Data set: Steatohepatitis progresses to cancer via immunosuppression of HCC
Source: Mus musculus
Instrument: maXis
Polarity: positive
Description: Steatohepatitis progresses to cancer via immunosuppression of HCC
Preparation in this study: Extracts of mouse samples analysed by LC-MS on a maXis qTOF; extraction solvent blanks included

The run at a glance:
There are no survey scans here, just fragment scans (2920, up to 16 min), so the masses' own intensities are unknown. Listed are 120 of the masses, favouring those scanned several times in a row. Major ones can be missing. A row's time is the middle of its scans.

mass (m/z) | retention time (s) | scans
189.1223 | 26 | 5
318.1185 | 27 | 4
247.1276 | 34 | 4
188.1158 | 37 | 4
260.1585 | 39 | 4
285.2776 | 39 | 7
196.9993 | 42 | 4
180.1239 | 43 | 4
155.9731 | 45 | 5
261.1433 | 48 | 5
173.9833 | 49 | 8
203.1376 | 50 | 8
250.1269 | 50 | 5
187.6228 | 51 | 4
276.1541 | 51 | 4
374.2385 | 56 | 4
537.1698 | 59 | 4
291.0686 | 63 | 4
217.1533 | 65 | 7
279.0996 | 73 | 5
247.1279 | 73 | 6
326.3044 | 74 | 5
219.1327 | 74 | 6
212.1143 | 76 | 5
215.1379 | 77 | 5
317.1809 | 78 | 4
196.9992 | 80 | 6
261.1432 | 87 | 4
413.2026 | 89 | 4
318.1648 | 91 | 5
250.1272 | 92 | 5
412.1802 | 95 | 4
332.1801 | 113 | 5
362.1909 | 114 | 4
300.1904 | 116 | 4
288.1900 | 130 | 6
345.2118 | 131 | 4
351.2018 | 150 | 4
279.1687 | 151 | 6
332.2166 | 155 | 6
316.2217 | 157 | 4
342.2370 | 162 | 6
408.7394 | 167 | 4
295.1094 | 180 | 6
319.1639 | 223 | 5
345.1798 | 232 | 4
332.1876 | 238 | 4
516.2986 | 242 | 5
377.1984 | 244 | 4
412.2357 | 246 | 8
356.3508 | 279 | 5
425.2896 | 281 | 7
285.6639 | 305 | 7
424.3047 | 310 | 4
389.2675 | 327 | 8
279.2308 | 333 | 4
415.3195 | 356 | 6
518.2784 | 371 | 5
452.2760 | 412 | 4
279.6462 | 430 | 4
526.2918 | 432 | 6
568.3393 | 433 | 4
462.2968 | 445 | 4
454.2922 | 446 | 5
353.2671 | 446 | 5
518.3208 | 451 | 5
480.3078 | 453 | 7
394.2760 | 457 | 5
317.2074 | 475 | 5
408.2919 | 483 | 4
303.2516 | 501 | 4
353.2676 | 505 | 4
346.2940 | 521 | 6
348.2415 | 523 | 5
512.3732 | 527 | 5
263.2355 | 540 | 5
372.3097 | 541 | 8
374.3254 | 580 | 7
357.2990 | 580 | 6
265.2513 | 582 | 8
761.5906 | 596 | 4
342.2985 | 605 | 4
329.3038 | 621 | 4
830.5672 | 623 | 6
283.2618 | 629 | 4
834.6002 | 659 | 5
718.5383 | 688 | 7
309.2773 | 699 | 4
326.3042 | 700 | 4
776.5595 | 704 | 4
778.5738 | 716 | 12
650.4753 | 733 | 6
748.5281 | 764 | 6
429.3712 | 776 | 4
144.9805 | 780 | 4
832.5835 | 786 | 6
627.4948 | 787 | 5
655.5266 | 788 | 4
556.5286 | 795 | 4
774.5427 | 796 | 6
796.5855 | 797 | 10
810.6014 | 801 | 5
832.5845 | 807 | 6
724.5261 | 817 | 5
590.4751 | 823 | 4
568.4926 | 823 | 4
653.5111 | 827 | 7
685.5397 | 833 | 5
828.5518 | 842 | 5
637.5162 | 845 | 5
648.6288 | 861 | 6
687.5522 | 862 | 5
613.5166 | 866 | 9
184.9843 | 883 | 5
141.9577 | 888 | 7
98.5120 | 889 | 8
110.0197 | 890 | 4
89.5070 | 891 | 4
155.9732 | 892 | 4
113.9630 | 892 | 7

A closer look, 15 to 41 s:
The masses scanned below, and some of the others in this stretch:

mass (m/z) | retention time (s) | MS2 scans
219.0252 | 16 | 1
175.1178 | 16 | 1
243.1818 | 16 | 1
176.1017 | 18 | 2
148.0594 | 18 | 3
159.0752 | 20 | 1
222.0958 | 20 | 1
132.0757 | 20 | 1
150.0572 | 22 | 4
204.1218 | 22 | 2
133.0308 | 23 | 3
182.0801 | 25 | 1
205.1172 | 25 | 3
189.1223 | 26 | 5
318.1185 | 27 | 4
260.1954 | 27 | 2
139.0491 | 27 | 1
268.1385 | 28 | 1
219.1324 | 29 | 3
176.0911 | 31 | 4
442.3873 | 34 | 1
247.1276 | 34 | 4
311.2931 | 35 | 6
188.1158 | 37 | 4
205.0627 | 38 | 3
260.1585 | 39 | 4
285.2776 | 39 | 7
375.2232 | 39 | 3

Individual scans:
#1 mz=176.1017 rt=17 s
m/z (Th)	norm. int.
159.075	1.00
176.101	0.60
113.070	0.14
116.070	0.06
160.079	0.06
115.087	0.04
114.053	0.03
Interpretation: [M+H]+, C6H13N3O3, NC(=O)NCCCC(N)C(=O)O, Citrulline [level 2]. Compound class: Organic acids and derivatives / Carboxylic acids and derivatives.
Assigned peaks:
  113.070: C5H9N2O+ loss of CH5NO2
  114.053: C5H8NO2+ loss of CH6N2O
  115.087: C5H11N2O+ loss of CH3NO2
  116.070: C5H10NO2+ from *CCCC(N)C(=O)O
  159.075: C6H11N2O3+ loss of NH3
  176.101: precursor

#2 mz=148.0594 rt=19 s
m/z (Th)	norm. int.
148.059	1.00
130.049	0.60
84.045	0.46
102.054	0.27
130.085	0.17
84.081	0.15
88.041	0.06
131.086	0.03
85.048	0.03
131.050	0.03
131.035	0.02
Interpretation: [M+H]+ of C5H9NO4, probably glutamic acid, NC(CCC(=O)O)C(=O)O. Class: Carboxylic acids and derivatives.
Assigned peaks:
  84.045: C4H6NO+ loss of CH2O2 + H2O
  102.054: C4H8NO2+ loss of CH2O2
  130.049: C5H8NO3+ loss of H2O
  148.059: precursor
Structure candidates for C5H9NO4 [M+H]+, most likely first:
  glutamic acid, NC(CCC(=O)O)C(=O)O: 77%
  something else: 23%

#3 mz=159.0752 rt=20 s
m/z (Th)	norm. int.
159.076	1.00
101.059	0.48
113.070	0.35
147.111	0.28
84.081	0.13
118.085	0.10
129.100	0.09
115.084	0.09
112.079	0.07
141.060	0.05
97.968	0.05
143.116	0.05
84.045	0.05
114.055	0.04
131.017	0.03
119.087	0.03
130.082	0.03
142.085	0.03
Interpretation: Appears at about the same time as scan 1, and the two masses fit one molecule, C6H13N3O3, as [M+H]+ there and [M+H-NH3]+ here. So this ion is probably C6H11N2O3+.
Assigned peaks:
  84.045: C4H6NO+ loss of C2H5NO2
  84.081: C5H10N+ loss of CHNO3
  101.059: C5H9O2+ loss of CH2N2O
  113.070: C5H9N2O+ loss of CH2O2
  114.055: C5H8NO2+ loss of CH3NO
  159.076: precursor

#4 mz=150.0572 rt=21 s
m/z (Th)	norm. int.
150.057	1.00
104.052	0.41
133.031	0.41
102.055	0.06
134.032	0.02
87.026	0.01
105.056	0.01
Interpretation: Methionine, CSCCC(N)C(=O)O; C5H11NO2S, [M+H]+. No standard was run. Class: Carboxylic acids and derivatives.
Assigned peaks:
  102.055: C4H8NO2+ loss of CH4S
  104.052: C4H10NS+ loss of CH2O2
  133.031: C5H9O2S+ loss of NH3
  150.057: precursor
Structure candidates for C5H11NO2S [M+H]+, most likely first:
  Methionine, CSCCC(N)C(=O)O: 91%
  something else: 9%

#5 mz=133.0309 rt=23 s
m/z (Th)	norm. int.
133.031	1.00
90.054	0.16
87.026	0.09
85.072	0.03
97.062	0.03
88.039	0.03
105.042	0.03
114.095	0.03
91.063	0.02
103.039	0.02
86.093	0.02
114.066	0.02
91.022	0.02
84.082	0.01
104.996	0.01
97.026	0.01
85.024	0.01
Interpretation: Appears at about the same time as scan 4, and together they fit one molecule, C5H11NO2S, as [M+H]+ there and [M+H-NH3]+ here. That would make the ion C5H9O2S+.

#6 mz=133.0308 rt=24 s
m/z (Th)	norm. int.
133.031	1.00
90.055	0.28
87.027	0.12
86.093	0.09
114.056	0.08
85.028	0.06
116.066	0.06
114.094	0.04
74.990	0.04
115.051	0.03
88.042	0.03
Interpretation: Elutes with scan 4, and the two masses fit one molecule, C5H11NO2S, as [M+H]+ there and [M+H-NH3]+ here. The ion is then C5H9O2S+.

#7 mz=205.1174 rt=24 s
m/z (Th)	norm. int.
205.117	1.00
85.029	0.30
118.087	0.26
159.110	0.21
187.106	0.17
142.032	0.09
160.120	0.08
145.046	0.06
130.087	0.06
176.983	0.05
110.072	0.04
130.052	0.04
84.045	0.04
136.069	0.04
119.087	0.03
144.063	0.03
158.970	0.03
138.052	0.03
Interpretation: Tentative composition C8H17N2O4+.
Assigned peaks:
  84.045: C4H6NO+
  85.029: C4H5O2+
  118.087: C5H12NO2+ loss of C3H5NO2
  130.087: C6H12NO2+ loss of C2H5NO2
  144.063: C6H10NO3+ loss of C2H7NO
  187.106: C8H15N2O3+ loss of H2O
  205.117: precursor

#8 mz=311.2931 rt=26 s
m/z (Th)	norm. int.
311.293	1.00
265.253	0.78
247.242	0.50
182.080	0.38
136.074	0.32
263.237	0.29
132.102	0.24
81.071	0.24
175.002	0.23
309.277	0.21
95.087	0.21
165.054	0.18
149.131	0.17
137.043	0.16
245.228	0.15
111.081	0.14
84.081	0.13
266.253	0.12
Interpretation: By mass alone: 84.081 C5H10N+, 81.071 C6H9+. No confident formula. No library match.

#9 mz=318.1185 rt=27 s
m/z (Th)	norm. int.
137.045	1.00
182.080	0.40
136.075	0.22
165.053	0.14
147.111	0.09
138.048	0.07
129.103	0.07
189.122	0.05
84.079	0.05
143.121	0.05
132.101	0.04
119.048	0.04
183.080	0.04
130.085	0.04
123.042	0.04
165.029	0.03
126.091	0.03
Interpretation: No confident formula. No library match.

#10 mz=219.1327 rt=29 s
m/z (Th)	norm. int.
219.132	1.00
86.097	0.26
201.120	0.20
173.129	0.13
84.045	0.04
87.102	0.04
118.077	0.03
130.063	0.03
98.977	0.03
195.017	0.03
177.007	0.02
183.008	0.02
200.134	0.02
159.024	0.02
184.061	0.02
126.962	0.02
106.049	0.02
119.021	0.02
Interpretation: C9H19N2O4+; most likely C9H18N2O4 as [M+H]+. No structure assigned. Class: Carboxylic acids and derivatives.
Assigned peaks:
  84.045: C4H6NO+
  86.097: C5H12N+
  106.049: C3H8NO3+
  130.063: C9H8N+
  173.129: C8H17N2O2+ loss of CH2O2
  219.132: precursor

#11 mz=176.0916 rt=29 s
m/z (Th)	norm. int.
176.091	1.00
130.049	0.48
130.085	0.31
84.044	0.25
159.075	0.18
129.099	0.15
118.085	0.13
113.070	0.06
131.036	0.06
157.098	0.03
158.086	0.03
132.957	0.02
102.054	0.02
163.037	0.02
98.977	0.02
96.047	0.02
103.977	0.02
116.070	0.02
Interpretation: Tentatively Poly(gamma-ethyl L-glutamate), CCOC(=O)CCC(N)C(=O)O (C7H13NO4, [M+H]+). Class: Carboxylic acids and derivatives.
Assigned peaks:
  84.044: C4H6NO+ loss of C3H8O3
  102.054: C4H8NO2+ loss of C3H6O2
  118.085: C5H12NO2+ loss of C2H2O2
  130.049: C5H8NO3+ loss of C2H6O
  130.085: C6H12NO2+ loss of CH2O2
  176.091: precursor
Structure candidates for C7H13NO4 [M+H]+, most likely first:
  Poly(gamma-ethyl L-glutamate), CCOC(=O)CCC(N)C(=O)O: 59%
  2-(ethylamino)pentanedioic acid, CCNC(CCC(=O)O)C(=O)O: 4%
  4-amino-5-ethoxy-5-oxopentanoic acid, CCOC(=O)C(N)CCC(=O)O: 3%
  something else: 34%

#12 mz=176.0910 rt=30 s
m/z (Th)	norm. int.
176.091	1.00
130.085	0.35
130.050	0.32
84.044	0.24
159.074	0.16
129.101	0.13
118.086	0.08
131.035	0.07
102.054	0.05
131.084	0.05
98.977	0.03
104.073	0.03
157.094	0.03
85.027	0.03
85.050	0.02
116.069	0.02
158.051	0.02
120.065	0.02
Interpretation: Tentatively Poly(gamma-ethyl L-glutamate), CCOC(=O)CCC(N)C(=O)O (C7H13NO4, [M+H]+). Class: Carboxylic acids and derivatives.
Assigned peaks:
  84.044: C4H6NO+ loss of C3H8O3
  85.027: C4H5O2+ loss of C3H9NO2
  102.054: C4H8NO2+ loss of C3H6O2
  116.069: C5H10NO2+ loss of C2H4O2
  118.086: C5H12NO2+ loss of C2H2O2
  120.065: C4H10NO3+ loss of C3H4O
  130.050: C5H8NO3+ loss of C2H6O
  130.085: C6H12NO2+ loss of CH2O2
  131.035: C5H7O4+ loss of C2H7N
  176.091: precursor
Structure candidates for C7H13NO4 [M+H]+, most likely first:
  Poly(gamma-ethyl L-glutamate), CCOC(=O)CCC(N)C(=O)O: 58%
  2-(ethylamino)pentanedioic acid, CCNC(CCC(=O)O)C(=O)O: 4%
  4-amino-5-ethoxy-5-oxopentanoic acid, CCOC(=O)C(N)CCC(=O)O: 3%
  something else: 35%

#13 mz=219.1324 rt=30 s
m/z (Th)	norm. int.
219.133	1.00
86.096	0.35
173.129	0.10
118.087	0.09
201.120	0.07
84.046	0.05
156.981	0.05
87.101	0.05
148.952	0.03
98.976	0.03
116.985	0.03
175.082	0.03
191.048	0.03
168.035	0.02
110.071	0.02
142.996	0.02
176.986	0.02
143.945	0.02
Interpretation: Tentative composition C9H19N2O4+. Class: Carboxylic acids and derivatives.
Assigned peaks:
  86.096: C5H12N+
  118.087: C5H12NO2+
  173.129: C8H17N2O2+ loss of CH2O2
  219.133: precursor

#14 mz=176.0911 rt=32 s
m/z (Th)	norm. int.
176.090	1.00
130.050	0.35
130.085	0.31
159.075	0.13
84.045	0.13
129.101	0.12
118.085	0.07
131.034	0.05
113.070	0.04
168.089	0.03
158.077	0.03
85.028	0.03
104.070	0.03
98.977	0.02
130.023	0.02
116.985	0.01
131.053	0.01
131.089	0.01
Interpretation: Tentatively Poly(gamma-ethyl L-glutamate), CCOC(=O)CCC(N)C(=O)O (C7H13NO4, [M+H]+). Class: Carboxylic acids and derivatives.
Assigned peaks:
  84.045: C4H6NO+ loss of C3H8O3
  85.028: C4H5O2+ loss of C3H9NO2
  104.070: C4H10NO2+ loss of C3H4O2
  118.085: C5H12NO2+ loss of C2H2O2
  130.050: C5H8NO3+ loss of C2H6O
  130.085: C6H12NO2+ loss of CH2O2
  131.034: C5H7O4+ loss of C2H7N
  176.090: precursor
Structure candidates for C7H13NO4 [M+H]+, most likely first:
  Poly(gamma-ethyl L-glutamate), CCOC(=O)CCC(N)C(=O)O: 59%
  2-(ethylamino)pentanedioic acid, CCNC(CCC(=O)O)C(=O)O: 4%
  4-amino-5-ethoxy-5-oxopentanoic acid, CCOC(=O)C(N)CCC(=O)O: 3%
  something else: 34%

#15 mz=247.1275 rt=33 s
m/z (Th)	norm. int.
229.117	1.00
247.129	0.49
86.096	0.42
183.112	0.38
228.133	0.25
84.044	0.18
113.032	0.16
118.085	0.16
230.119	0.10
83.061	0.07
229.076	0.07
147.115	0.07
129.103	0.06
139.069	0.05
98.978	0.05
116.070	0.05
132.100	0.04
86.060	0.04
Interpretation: Tentatively H-glu-val-oh, CC(C)C(NC(=O)C(N)CCC(=O)O)C(=O)O or a related isomer (C10H18N2O5, [M+H]+). Class: Carboxylic acids and derivatives.
Assigned peaks:
  83.061: C4H7N2+
  84.044: C4H6NO+
  86.060: C4H8NO+
  86.096: C5H12N+
  116.070: C5H10NO2+
  118.085: C5H12NO2+
  129.103: C6H13N2O+
  132.100: C6H14NO2+
  183.112: C9H15N2O2+ loss of CH2O2 + H2O
  229.117: C10H17N2O4+ loss of H2O
  247.129: precursor

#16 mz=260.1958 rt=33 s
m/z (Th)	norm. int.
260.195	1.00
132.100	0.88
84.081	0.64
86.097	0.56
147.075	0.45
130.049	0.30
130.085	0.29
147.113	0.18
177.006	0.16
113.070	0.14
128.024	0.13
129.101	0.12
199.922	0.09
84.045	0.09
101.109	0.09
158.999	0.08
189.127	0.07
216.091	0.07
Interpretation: Tentatively Lysyl-Isoleucine, CCC(C)C(NC(=O)C(N)CCCCN)C(=O)O or a related isomer (C12H25N3O3, [M+H]+). Class: Carboxylic acids and derivatives.
Assigned peaks:
  84.045: C4H6NO+
  84.081: C5H10N+
  86.097: C5H12N+
  113.070: C5H9N2O+
  129.101: C6H13N2O+
  130.049: C5H8NO3+
  130.085: C6H12NO2+
  132.100: C6H14NO2+
  147.075: C5H11N2O3+
  147.113: C6H15N2O2+
  260.195: precursor

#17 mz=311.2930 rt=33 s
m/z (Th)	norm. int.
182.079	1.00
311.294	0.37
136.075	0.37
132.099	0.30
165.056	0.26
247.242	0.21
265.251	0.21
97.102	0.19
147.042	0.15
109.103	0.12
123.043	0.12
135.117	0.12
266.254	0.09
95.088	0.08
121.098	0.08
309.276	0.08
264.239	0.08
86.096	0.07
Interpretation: Composition C20H39O2+; not identified further. A better scan would help confirm this. Some main peaks are unassigned, so the spectrum may be mixed.

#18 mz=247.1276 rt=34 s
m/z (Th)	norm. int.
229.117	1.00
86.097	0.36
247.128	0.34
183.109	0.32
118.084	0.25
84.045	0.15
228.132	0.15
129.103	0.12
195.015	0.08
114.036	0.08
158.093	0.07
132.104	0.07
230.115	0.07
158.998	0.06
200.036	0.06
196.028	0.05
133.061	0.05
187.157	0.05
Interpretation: Tentatively H-glu-val-oh, CC(C)C(NC(=O)C(N)CCC(=O)O)C(=O)O or a related isomer (C10H18N2O5, [M+H]+). Class: Carboxylic acids and derivatives.
Assigned peaks:
  84.045: C4H6NO+
  86.097: C5H12N+
  118.084: C5H12NO2+
  129.103: C6H13N2O+
  133.061: C4H9N2O3+
  229.117: C10H17N2O4+ loss of H2O
  247.128: precursor

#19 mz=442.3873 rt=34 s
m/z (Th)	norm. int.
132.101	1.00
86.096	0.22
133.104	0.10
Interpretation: Tentative composition C26H52NO4+. Class: Carboxylic acids and derivatives.
Assigned peaks:
  86.096: C5H12N+
  132.101: C6H14NO2+

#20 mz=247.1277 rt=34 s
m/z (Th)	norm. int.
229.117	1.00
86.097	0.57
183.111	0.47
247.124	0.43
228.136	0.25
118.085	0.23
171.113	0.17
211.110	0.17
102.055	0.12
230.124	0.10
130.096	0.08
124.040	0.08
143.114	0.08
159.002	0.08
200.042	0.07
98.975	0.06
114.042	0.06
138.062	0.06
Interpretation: Tentatively H-glu-val-oh, CC(C)C(NC(=O)C(N)CCC(=O)O)C(=O)O or a related isomer (C10H18N2O5, [M+H]+). Class: Carboxylic acids and derivatives.
Assigned peaks:
  86.097: C5H12N+
  102.055: C4H8NO2+
  118.085: C5H12NO2+
  171.113: C8H15N2O2+ loss of C2H4O3
  183.111: C9H15N2O2+ loss of CH2O2 + H2O
  229.117: C10H17N2O4+ loss of H2O

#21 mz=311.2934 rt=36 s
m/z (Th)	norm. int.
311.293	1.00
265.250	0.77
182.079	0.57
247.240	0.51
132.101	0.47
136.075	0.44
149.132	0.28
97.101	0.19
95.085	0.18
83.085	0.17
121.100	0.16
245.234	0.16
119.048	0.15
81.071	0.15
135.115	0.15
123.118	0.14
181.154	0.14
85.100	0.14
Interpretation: Neutral losses: C2H6O to 265.250. By mass alone: 97.101 C7H13+, 95.085 C7H11+, 85.100 C6H13+, 83.085 C6H11+, 81.071 C6H9+. No confident formula. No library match.

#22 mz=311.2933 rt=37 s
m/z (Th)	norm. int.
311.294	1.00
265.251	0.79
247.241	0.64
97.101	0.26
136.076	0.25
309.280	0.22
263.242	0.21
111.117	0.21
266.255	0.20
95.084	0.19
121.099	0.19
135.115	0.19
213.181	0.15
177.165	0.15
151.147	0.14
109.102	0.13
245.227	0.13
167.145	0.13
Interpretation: C20H39O2+; most likely C20H38O2 as [M+H]+. No structure assigned. Class: Fatty Acyls.
Assigned peaks:
  95.084: C7H11+
  97.101: C7H13+
  109.102: C8H13+
  111.117: C8H15+
  135.115: C10H15+
  151.147: C11H19+
  245.227: C18H29+
  247.241: C18H31+
  265.251: C18H33O+ loss of C2H6O
  311.294: precursor

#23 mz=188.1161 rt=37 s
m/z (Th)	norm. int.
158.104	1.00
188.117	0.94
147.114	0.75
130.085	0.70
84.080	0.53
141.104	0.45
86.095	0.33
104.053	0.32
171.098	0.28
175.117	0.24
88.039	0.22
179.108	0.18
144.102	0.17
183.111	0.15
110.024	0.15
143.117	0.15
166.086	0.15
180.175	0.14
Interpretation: By mass alone: 84.080 C5H10N+. No confident formula. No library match.

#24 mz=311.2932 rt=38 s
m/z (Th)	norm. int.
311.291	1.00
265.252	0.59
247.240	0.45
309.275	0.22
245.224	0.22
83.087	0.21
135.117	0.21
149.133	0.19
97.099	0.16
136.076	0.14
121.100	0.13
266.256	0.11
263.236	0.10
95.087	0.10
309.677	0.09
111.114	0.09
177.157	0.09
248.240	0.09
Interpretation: Likely the lipid FA 18:1 ethyl ester (C20H38O2, [M+H]+).
Assigned peaks:
  83.087: C6H11+
  97.099: C7H13+
  121.100: C9H13+
  135.117: C10H15+
  149.133: C11H17+
  245.224: C18H29+
  247.240: C18H31+
  263.236: C18H31O+
  265.252: C18H33O+ loss of C2H6O
  311.291: precursor

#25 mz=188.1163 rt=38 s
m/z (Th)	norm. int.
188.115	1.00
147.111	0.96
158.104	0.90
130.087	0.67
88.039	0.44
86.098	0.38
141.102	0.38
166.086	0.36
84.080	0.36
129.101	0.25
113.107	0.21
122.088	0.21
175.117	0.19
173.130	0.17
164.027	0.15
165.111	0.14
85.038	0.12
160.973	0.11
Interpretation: Neutral losses: CH2O to 158.104. By mass alone: 130.087 C6H12NO2+, 113.107 C6H13N2+, 86.098 C5H12N+, 84.080 C5H10N+. No confident formula. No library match.

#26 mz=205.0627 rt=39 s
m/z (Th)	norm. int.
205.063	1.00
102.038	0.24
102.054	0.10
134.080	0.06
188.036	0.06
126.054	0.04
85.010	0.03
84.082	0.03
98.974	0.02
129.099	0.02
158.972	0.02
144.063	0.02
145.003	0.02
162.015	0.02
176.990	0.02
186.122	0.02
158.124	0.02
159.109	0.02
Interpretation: Tentative composition C7H13N2O3S+.
Assigned peaks:
  84.082: C5H10N+
  85.010: C4H5S+
  102.038: C4H8NS+
  102.054: C4H8NO2+
  126.054: C6H8NO2+ loss of CH5NOS
  134.080: C5H12NO3+ loss of C2HNS
  144.063: C6H10NO3+ loss of CH3NS
  188.036: C7H10NO3S+ loss of NH3
  205.063: precursor

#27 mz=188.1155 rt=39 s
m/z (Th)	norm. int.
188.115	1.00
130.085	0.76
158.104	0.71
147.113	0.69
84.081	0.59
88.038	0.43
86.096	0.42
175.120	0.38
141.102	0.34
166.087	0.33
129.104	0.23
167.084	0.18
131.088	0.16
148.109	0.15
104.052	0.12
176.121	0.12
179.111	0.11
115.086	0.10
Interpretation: Neutral losses: CH2O to 158.104. By mass alone: 115.086 C5H11N2O+, 86.096 C5H12N+, 84.081 C5H10N+. No confident formula. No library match.

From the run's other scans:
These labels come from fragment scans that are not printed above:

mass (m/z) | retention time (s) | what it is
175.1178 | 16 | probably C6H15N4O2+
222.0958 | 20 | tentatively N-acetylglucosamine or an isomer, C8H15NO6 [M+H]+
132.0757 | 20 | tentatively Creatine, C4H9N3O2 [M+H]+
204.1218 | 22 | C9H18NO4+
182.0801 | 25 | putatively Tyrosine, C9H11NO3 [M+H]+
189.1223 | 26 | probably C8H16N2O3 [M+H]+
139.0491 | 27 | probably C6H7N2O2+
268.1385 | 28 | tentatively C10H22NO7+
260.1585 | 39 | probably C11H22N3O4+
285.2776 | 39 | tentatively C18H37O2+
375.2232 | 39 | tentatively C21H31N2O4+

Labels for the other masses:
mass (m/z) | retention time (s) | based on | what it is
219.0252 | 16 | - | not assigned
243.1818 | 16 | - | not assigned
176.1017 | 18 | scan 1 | putatively Citrulline, C6H13N3O3 [M+H]+
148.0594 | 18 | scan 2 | likely glutamic acid, C5H9NO4 [M+H]+
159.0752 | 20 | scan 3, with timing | probably [M+H-NH3]+ of the molecule that gives 176.1017 (putatively Citrulline)
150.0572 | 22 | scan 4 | Methionine, C5H11NO2S [M+H]+
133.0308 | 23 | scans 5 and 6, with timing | probably [M+H-NH3]+ of the molecule that gives 150.0572 (Methionine)
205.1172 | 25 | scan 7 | tentatively C8H17N2O4+
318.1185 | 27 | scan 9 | not assigned
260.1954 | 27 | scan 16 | tentatively Lysyl-Isoleucine or an isomer, C12H25N3O3 [M+H]+
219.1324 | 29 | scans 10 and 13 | probably C9H18N2O4 [M+H]+
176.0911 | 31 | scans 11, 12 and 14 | tentatively Poly(gamma-ethyl L-glutamate), C7H13NO4 [M+H]+
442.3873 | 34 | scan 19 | tentatively C26H52NO4+
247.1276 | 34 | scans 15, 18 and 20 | tentatively H-glu-val-oh or an isomer, C10H18N2O5 [M+H]+
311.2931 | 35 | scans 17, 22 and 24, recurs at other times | likely FA 18:1 ethyl ester, C20H38O2 [M+H]+ (perhaps background, or a peak's tail)
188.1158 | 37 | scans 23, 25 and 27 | not assigned
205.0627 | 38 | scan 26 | tentatively C7H13N2O3S+

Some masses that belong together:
- At 18 s, 2 masses probably come from one molecule, putatively Citrulline (C6H13N3O3): 176.1017 [M+H]+ and 159.0752 [M+H-NH3]+.
- At 22 s, 2 masses probably come from one molecule, Methionine (C5H11NO2S): 150.0572 [M+H]+ and 133.0308 [M+H-NH3]+.